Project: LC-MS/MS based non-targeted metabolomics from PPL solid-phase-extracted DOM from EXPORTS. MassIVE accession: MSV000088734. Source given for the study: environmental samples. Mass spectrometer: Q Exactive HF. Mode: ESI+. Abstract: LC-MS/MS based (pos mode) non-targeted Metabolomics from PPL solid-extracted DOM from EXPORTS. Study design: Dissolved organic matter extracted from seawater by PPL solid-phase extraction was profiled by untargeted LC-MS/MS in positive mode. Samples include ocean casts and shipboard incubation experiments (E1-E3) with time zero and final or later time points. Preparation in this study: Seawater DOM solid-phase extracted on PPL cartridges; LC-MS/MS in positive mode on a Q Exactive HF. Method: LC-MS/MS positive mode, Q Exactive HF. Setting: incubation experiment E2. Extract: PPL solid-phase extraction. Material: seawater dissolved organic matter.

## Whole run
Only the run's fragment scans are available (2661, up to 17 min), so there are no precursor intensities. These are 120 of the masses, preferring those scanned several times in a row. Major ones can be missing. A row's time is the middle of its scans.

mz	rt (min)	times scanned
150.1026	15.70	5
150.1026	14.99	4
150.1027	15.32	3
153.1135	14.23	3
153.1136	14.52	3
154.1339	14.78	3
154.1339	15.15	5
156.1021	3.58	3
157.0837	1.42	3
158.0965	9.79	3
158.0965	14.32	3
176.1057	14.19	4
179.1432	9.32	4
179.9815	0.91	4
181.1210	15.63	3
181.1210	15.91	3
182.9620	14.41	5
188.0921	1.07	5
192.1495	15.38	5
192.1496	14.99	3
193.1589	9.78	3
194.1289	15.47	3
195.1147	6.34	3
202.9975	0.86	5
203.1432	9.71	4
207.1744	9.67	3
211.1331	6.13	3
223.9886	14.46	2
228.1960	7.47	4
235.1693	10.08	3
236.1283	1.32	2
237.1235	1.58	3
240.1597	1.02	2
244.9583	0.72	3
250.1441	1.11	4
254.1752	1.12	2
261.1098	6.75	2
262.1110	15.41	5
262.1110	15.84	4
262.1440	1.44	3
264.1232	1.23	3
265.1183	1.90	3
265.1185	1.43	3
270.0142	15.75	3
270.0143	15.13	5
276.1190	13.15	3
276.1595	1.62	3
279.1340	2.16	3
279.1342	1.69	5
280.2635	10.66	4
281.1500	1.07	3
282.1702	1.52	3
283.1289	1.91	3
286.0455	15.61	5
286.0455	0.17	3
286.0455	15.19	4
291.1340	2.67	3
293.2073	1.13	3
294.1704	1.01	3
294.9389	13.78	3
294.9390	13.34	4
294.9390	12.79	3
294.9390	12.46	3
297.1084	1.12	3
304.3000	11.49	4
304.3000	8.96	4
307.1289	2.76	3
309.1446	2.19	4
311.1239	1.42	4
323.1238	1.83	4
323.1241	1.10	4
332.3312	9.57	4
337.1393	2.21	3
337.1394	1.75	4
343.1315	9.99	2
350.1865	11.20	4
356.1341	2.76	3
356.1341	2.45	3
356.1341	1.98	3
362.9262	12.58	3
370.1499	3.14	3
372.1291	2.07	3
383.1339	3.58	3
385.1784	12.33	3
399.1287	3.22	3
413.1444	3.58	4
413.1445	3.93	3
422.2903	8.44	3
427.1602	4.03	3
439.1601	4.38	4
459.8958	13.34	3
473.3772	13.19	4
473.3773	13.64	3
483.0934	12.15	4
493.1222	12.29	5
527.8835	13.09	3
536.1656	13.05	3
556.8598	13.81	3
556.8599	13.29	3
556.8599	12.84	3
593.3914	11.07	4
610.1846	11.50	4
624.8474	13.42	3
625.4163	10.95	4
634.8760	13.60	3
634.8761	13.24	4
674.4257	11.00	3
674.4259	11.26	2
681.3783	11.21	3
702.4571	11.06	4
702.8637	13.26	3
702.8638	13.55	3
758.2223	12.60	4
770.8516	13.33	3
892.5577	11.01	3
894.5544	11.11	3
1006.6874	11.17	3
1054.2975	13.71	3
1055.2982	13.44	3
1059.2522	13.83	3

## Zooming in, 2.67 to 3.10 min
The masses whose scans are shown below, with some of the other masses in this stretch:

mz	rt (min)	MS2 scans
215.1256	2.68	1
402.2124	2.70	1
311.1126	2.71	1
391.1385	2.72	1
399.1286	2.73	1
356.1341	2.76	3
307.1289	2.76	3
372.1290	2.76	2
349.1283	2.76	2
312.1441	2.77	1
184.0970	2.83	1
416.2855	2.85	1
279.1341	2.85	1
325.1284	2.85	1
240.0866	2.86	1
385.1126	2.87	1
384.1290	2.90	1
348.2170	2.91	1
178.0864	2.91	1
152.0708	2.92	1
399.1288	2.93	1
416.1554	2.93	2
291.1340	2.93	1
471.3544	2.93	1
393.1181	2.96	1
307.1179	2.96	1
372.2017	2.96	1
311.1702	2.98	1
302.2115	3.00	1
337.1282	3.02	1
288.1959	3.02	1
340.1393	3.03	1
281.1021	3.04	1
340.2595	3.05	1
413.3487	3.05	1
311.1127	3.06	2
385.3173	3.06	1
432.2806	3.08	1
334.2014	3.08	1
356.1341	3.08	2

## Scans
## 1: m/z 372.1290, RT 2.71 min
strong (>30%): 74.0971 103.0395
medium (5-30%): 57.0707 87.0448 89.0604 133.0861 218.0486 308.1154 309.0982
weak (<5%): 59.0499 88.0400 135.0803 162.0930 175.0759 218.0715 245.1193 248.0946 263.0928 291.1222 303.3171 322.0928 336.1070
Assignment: The ion is C16H22NO9+. Confidence 0.94.
Fragment ions: 57.0707 = C4H9+ | 59.0499 = C3H7O+ | 87.0448 = C4H7O2+ | 89.0604 = C4H9O2+ | 103.0395 = C4H7O3+ | 133.0861 = C6H13O3+ | 175.0759 = C11H11O2+ | 263.0928 = C14H15O5+ | 309.0982 = C15H17O7+ (CH5NO2 lost)

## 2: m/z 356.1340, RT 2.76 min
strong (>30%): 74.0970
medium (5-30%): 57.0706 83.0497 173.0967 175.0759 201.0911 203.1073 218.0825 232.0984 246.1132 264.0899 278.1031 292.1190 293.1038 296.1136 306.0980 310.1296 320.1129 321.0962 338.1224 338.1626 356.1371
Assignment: The ion is C16H22NO8+. Confidence 0.98.
Fragment ions: 57.0706 = C4H9+ | 74.0970 = C4H12N+ | 83.0497 = C5H7O+ | 173.0967 = C12H13O+ | 175.0759 = C11H11O2+ | 201.0911 = C13H13O2+ | 203.1073 = C13H15O2+ | 218.0825 = C12H12NO3+ | 232.0984 = C13H14NO3+ | 246.1132 = C14H16NO3+ | 278.1031 = C14H16NO5+ (C2H6O3 lost) | 292.1190 = C15H18NO5+ (CH2O2 + H2O lost) | 293.1038 = C15H17O6+ (CH5NO2 lost) | 296.1136 = C14H18NO6+ (C2H4O2 lost) | 306.0980 = C15H16NO6+ | 310.1296 = C15H20NO6+ (CH2O2 lost) | 356.1371 = C16H22NO8+ (precursor)

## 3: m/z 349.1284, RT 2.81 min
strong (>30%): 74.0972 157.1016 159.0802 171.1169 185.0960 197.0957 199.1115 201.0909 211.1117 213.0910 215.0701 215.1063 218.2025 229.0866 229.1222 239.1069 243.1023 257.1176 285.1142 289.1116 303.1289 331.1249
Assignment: Likely formula C18H20O7 ([M+H]+, ion C18H21O7+). Confidence 0.95.
Fragment ions: 157.1016 = C12H13+ | 159.0802 = C11H11O+ | 171.1169 = C13H15+ | 185.0960 = C13H13O+ | 199.1115 = C14H15O+ | 201.0909 = C13H13O2+ | 211.1117 = C15H15O+ | 213.0910 = C14H13O2+ | 215.0701 = C13H11O3+ | 229.0866 = C14H13O3+ | 229.1222 = C15H17O2+ | 239.1069 = C16H15O2+ | 243.1023 = C15H15O3+ | 257.1176 = C16H17O3+ (C2H4O4 lost)

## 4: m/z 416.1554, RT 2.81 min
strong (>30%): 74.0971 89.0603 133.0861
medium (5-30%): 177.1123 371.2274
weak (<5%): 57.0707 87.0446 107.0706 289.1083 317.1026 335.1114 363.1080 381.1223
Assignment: Ion formula probably C18H26NO10+. Confidence 0.89.
Fragment ions: 57.0707 = C4H9+ | 89.0603 = C4H9O2+ | 133.0861 = C6H13O3+ | 177.1123 = C8H17O4+

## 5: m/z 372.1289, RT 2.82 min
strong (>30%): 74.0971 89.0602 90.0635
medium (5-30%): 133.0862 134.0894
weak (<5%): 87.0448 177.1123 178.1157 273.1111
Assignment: The ion is C16H22NO9+. This scan alone may not settle the call. Confidence 0.92.
Fragment ions: 89.0602 = C4H9O2+ | 133.0862 = C6H13O3+

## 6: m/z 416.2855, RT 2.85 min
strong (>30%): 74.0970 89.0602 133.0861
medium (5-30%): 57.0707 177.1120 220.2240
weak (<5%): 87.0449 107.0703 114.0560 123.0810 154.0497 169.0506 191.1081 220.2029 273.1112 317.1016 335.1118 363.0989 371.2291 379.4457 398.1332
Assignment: Ion formula probably C18H42NO9+. Confidence 0.57.
Fragment ions: 57.0707 = C4H9+ | 87.0449 = C4H7O2+ | 89.0602 = C4H9O2+ | 133.0861 = C6H13O3+ | 177.1120 = C8H17O4+ | 371.2291 = C16H35O9+ (C2H7N lost)

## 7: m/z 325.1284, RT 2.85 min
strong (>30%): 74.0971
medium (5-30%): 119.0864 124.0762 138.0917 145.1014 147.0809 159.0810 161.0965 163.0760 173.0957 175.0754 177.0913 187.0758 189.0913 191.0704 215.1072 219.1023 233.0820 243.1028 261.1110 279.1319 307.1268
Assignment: Likely formula C16H20O7 ([M+H]+, ion C16H21O7+). Confidence 0.81.
Fragment ions: 119.0864 = C9H11+ | 145.1014 = C11H13+ | 147.0809 = C10H11O+ | 159.0810 = C11H11O+ | 161.0965 = C11H13O+ | 163.0760 = C10H11O2+ | 175.0754 = C11H11O2+ | 177.0913 = C11H13O2+ | 187.0758 = C12H11O2+ | 189.0913 = C12H13O2+ | 191.0704 = C11H11O3+ | 215.1072 = C14H15O2+ | 219.1023 = C13H15O3+ | 233.0820 = C13H13O4+ (C3H8O3 lost) | 243.1028 = C15H15O3+

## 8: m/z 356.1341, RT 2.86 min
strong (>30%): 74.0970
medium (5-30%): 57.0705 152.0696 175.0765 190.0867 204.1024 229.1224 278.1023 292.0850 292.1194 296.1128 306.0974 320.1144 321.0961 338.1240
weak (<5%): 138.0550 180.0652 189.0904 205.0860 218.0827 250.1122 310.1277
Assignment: The ion is C16H22NO8+. Confidence 0.98.
Fragment ions: 57.0705 = C4H9+ | 74.0970 = C4H12N+ | 138.0550 = C7H8NO2+ | 175.0765 = C11H11O2+ | 180.0652 = C9H10NO3+ | 190.0867 = C11H12NO2+ | 204.1024 = C12H14NO2+ | 205.0860 = C12H13O3+ | 218.0827 = C12H12NO3+ | 229.1224 = C15H17O2+ | 278.1023 = C14H16NO5+ (C2H6O3 lost) | 292.1194 = C15H18NO5+ (CH2O2 + H2O lost) | 306.0974 = C15H16NO6+ | 320.1144 = C16H18NO6+ (2 H2O lost) | 338.1240 = C16H20NO7+ (H2O lost)

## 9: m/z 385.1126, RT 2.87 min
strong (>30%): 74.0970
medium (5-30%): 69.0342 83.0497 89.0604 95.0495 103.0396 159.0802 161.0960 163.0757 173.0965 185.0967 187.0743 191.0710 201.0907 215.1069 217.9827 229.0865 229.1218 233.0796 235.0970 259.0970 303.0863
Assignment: Ion formula probably C17H21O10+. This scan alone may not settle the call.

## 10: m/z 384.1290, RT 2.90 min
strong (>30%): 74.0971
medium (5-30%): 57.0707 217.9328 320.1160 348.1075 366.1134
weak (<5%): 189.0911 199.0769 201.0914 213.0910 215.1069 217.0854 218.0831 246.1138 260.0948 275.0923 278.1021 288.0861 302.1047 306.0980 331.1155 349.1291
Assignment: Ion formula probably C17H22NO9+. This scan alone may not settle the call. Confidence 0.81.
Fragment ions: 57.0707 = C4H9+ | 74.0971 = C4H12N+ | 189.0911 = C12H13O2+ | 199.0769 = C13H11O2+ | 213.0910 = C14H13O2+ | 246.1138 = C14H16NO3+

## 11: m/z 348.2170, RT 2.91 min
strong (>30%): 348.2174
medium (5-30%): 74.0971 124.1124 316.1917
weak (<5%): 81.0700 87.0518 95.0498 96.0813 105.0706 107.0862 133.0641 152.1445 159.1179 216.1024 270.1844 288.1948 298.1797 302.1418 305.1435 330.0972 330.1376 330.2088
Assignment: The ion is C20H30NO4+. Confidence 1.00.
Fragment ions: 74.0971 = C4H12N+ | 81.0700 = C6H9+ | 95.0498 = C6H7O+ | 96.0813 = C6H10N+ | 105.0706 = C8H9+ | 107.0862 = C8H11+ | 124.1124 = C8H14N+ | 152.1445 = C10H18N+ | 159.1179 = C12H15+ | 216.1024 = C13H14NO2+ | 316.1917 = C19H26NO3+ (CH4O lost) | 348.2174 = C20H30NO4+ (precursor)

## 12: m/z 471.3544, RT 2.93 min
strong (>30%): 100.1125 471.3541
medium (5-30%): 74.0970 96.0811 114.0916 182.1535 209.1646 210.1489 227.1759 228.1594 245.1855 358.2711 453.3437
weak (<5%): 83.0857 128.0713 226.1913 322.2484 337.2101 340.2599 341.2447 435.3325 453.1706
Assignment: Likely formula C24H46N4O5 ([M+H]+, ion C24H47N4O5+). Confidence 0.95. Likely class: Fatty Acyls.
Fragment ions: 74.0970 = C4H12N+ | 83.0857 = C6H11+ | 96.0811 = C6H10N+ | 100.1125 = C6H14N+ | 114.0916 = C6H12NO+ | 128.0713 = C6H10NO2+ | 210.1489 = C12H20NO2+ | 226.1913 = C12H24N3O+ | 227.1759 = C12H23N2O2+ | 228.1594 = C12H22NO3+ | 340.2599 = C18H34N3O3+ | 341.2447 = C18H33N2O4+ | 358.2711 = C18H36N3O4+ | 453.3437 = C24H45N4O4+ (H2O lost) | 471.3541 = C24H47N4O5+ (precursor)

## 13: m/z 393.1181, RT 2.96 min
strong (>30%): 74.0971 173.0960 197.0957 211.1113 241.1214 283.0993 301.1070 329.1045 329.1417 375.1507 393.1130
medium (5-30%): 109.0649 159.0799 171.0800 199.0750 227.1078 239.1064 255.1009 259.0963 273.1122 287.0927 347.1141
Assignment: Ion formula probably C19H21O9+. This scan alone may not settle the call.

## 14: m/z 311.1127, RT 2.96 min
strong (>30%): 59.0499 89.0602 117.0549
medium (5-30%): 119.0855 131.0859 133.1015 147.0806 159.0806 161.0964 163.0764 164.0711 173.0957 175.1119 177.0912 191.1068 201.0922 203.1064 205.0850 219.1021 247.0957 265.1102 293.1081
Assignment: Likely formula C15H18O7 ([M+H]+, ion C15H19O7+). Confidence 0.82.
Fragment ions: 59.0499 = C3H7O+ | 89.0602 = C4H9O2+ | 117.0549 = C5H9O3+ | 119.0855 = C9H11+ | 131.0859 = C10H11+ | 133.1015 = C10H13+ | 147.0806 = C10H11O+ | 159.0806 = C11H11O+ | 161.0964 = C11H13O+ | 163.0764 = C10H11O2+ | 175.1119 = C12H15O+ | 177.0912 = C11H13O2+ | 191.1068 = C12H15O2+ | 201.0922 = C13H13O2+ | 219.1021 = C13H15O3+ (C2H4O4 lost)

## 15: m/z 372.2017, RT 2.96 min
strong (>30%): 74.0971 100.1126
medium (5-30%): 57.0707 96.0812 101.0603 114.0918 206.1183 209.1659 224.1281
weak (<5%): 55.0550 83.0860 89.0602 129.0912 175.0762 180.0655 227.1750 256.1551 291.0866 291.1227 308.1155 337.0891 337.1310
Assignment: Ion formula probably C18H30NO7+. This scan alone may not settle the call. Confidence 0.82.
Fragment ions: 57.0707 = C4H9+ | 74.0971 = C4H12N+ | 89.0602 = C4H9O2+ | 96.0812 = C6H10N+ | 100.1126 = C6H14N+ | 101.0603 = C5H9O2+ | 114.0918 = C6H12NO+ | 129.0912 = C7H13O2+ | 206.1183 = C12H16NO2+ | 224.1281 = C12H18NO3+ | 256.1551 = C13H22NO4+

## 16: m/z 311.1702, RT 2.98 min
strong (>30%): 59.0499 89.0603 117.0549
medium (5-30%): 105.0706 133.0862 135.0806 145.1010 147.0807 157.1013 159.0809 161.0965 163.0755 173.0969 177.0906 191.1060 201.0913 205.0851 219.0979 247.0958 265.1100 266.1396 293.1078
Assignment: Likely formula C13H26O8 ([M+H]+, ion C13H27O8+). Confidence 0.93.
Candidates for C13H26O8 [M+H]+, with the chance of each: COC(=O)COCCOCCOCCOCCOCCO (0.15) | something else (0.85)
Fragment ions: 59.0499 = C3H7O+ | 89.0603 = C4H9O2+ | 105.0706 = C8H9+ | 117.0549 = C5H9O3+ | 133.0862 = C6H13O3+ | 135.0806 = C9H11O+ | 145.1010 = C11H13+ | 147.0807 = C10H11O+ | 157.1013 = C12H13+ | 159.0809 = C11H11O+ | 161.0965 = C11H13O+ | 163.0755 = C10H11O2+

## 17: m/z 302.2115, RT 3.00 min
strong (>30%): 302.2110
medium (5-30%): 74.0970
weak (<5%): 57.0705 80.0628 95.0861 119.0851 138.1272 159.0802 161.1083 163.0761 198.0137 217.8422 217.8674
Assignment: The ion is C19H28NO2+. Confidence 0.97.
Fragment ions: 57.0705 = C4H9+ | 74.0970 = C4H12N+ | 302.2110 = C19H28NO2+ (precursor)

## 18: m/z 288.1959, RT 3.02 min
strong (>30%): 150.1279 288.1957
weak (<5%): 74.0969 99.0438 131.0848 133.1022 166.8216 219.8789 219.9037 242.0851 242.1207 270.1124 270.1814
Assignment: The ion is C18H26NO2+. Confidence 0.99.
Fragment ions: 150.1279 = C10H16N+ | 288.1957 = C18H26NO2+ (precursor)

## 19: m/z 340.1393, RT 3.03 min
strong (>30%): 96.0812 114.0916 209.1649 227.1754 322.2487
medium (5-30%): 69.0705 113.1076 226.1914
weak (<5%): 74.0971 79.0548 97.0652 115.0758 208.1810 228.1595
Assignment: Ion formula probably C16H22NO7+. This scan alone may not settle the call. Much of the strong signal is not assigned to this ion.

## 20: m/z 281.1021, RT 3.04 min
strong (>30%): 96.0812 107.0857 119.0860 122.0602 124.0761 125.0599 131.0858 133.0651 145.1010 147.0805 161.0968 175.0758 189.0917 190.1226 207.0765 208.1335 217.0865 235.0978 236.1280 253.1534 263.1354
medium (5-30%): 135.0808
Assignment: Precursor loses CH2O2 to 235.0978, CH2O2 + H2O to 217.0865. Small ions: 147.0805 C10H11O+, 135.0808 C9H11O+, 131.0858 C10H11+, 125.0599 C7H9O2+, 124.0761 C7H10NO+, 122.0602 C7H8NO+, 119.0860 C9H11+, 107.0857 C8H11+, 96.0812 C6H10N+.

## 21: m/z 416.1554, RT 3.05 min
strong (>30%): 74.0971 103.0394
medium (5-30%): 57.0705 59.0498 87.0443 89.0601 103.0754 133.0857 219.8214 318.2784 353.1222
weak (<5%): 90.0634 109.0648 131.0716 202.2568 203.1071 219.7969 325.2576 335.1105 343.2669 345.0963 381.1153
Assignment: Ion formula probably C18H26NO10+. Confidence 0.53.
Fragment ions: 57.0705 = C4H9+ | 59.0498 = C3H7O+ | 87.0443 = C4H7O2+ | 89.0601 = C4H9O2+ | 103.0394 = C4H7O3+ | 103.0754 = C5H11O2+ | 133.0857 = C6H13O3+

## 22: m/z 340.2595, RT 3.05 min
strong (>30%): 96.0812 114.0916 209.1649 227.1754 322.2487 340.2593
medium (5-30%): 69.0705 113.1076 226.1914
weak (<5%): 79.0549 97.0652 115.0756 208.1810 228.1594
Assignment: The ion is C18H34N3O3+. Confidence 0.99. Likely class: Lactams.
Fragment ions: 69.0705 = C5H9+ | 96.0812 = C6H10N+ | 113.1076 = C6H13N2+ | 114.0916 = C6H12NO+ | 209.1649 = C12H21N2O+ | 226.1914 = C12H24N3O+ | 227.1754 = C12H23N2O2+ | 340.2593 = C18H34N3O3+ (precursor)

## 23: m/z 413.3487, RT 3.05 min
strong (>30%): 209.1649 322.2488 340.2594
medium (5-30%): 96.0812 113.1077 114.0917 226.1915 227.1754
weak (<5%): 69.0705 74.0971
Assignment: Small ions: 114.0917 C6H12NO+, 113.1077 C6H13N2+, 96.0812 C6H10N+.

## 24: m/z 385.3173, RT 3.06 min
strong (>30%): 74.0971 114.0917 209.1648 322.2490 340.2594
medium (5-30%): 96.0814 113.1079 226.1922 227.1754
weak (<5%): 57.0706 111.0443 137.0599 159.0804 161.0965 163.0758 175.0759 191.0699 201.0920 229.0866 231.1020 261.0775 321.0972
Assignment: Precursor loses C2H7N to 340.2594. Small ions: 114.0917 C6H12NO+, 113.1079 C6H13N2+, 96.0814 C6H10N+, 74.0971 C4H12N+.

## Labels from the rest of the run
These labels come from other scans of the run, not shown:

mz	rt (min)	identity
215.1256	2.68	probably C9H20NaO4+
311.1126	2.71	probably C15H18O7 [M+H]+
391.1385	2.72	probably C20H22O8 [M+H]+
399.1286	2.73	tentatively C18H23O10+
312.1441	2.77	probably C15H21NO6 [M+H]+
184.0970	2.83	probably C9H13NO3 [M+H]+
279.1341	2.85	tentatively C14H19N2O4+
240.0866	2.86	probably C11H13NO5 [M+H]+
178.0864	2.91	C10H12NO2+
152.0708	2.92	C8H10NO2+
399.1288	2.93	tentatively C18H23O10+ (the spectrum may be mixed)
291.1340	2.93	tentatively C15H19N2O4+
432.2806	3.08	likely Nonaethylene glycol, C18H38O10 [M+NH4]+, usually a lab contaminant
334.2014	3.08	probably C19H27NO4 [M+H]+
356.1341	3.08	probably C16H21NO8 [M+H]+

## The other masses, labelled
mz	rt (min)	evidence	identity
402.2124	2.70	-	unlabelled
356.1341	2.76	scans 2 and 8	C16H22NO8+
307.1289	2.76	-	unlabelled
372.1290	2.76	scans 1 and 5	C16H22NO9+
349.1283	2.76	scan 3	probably C18H20O7 [M+H]+
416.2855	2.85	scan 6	tentatively C18H42NO9+, in a PEG-type series, so probably a contaminant
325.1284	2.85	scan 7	probably C16H20O7 [M+H]+
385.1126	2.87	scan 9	tentatively C17H21O10+
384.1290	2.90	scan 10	tentatively C17H22NO9+
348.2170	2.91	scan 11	C20H30NO4+
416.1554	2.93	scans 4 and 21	tentatively C18H26NO10+
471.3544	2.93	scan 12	probably C24H46N4O5 [M+H]+
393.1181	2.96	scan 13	tentatively C19H21O9+
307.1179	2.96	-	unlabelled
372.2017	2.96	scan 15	tentatively C18H30NO7+
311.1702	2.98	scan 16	probably C13H26O8 [M+H]+
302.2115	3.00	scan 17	C19H28NO2+
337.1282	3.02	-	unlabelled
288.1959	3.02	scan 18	C18H26NO2+
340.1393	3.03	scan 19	tentatively C16H22NO7+ (the spectrum may be mixed)
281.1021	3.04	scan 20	unlabelled
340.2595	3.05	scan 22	C18H34N3O3+
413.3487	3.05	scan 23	unlabelled
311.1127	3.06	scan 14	probably C15H18O7 [M+H]+
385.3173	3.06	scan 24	unlabelled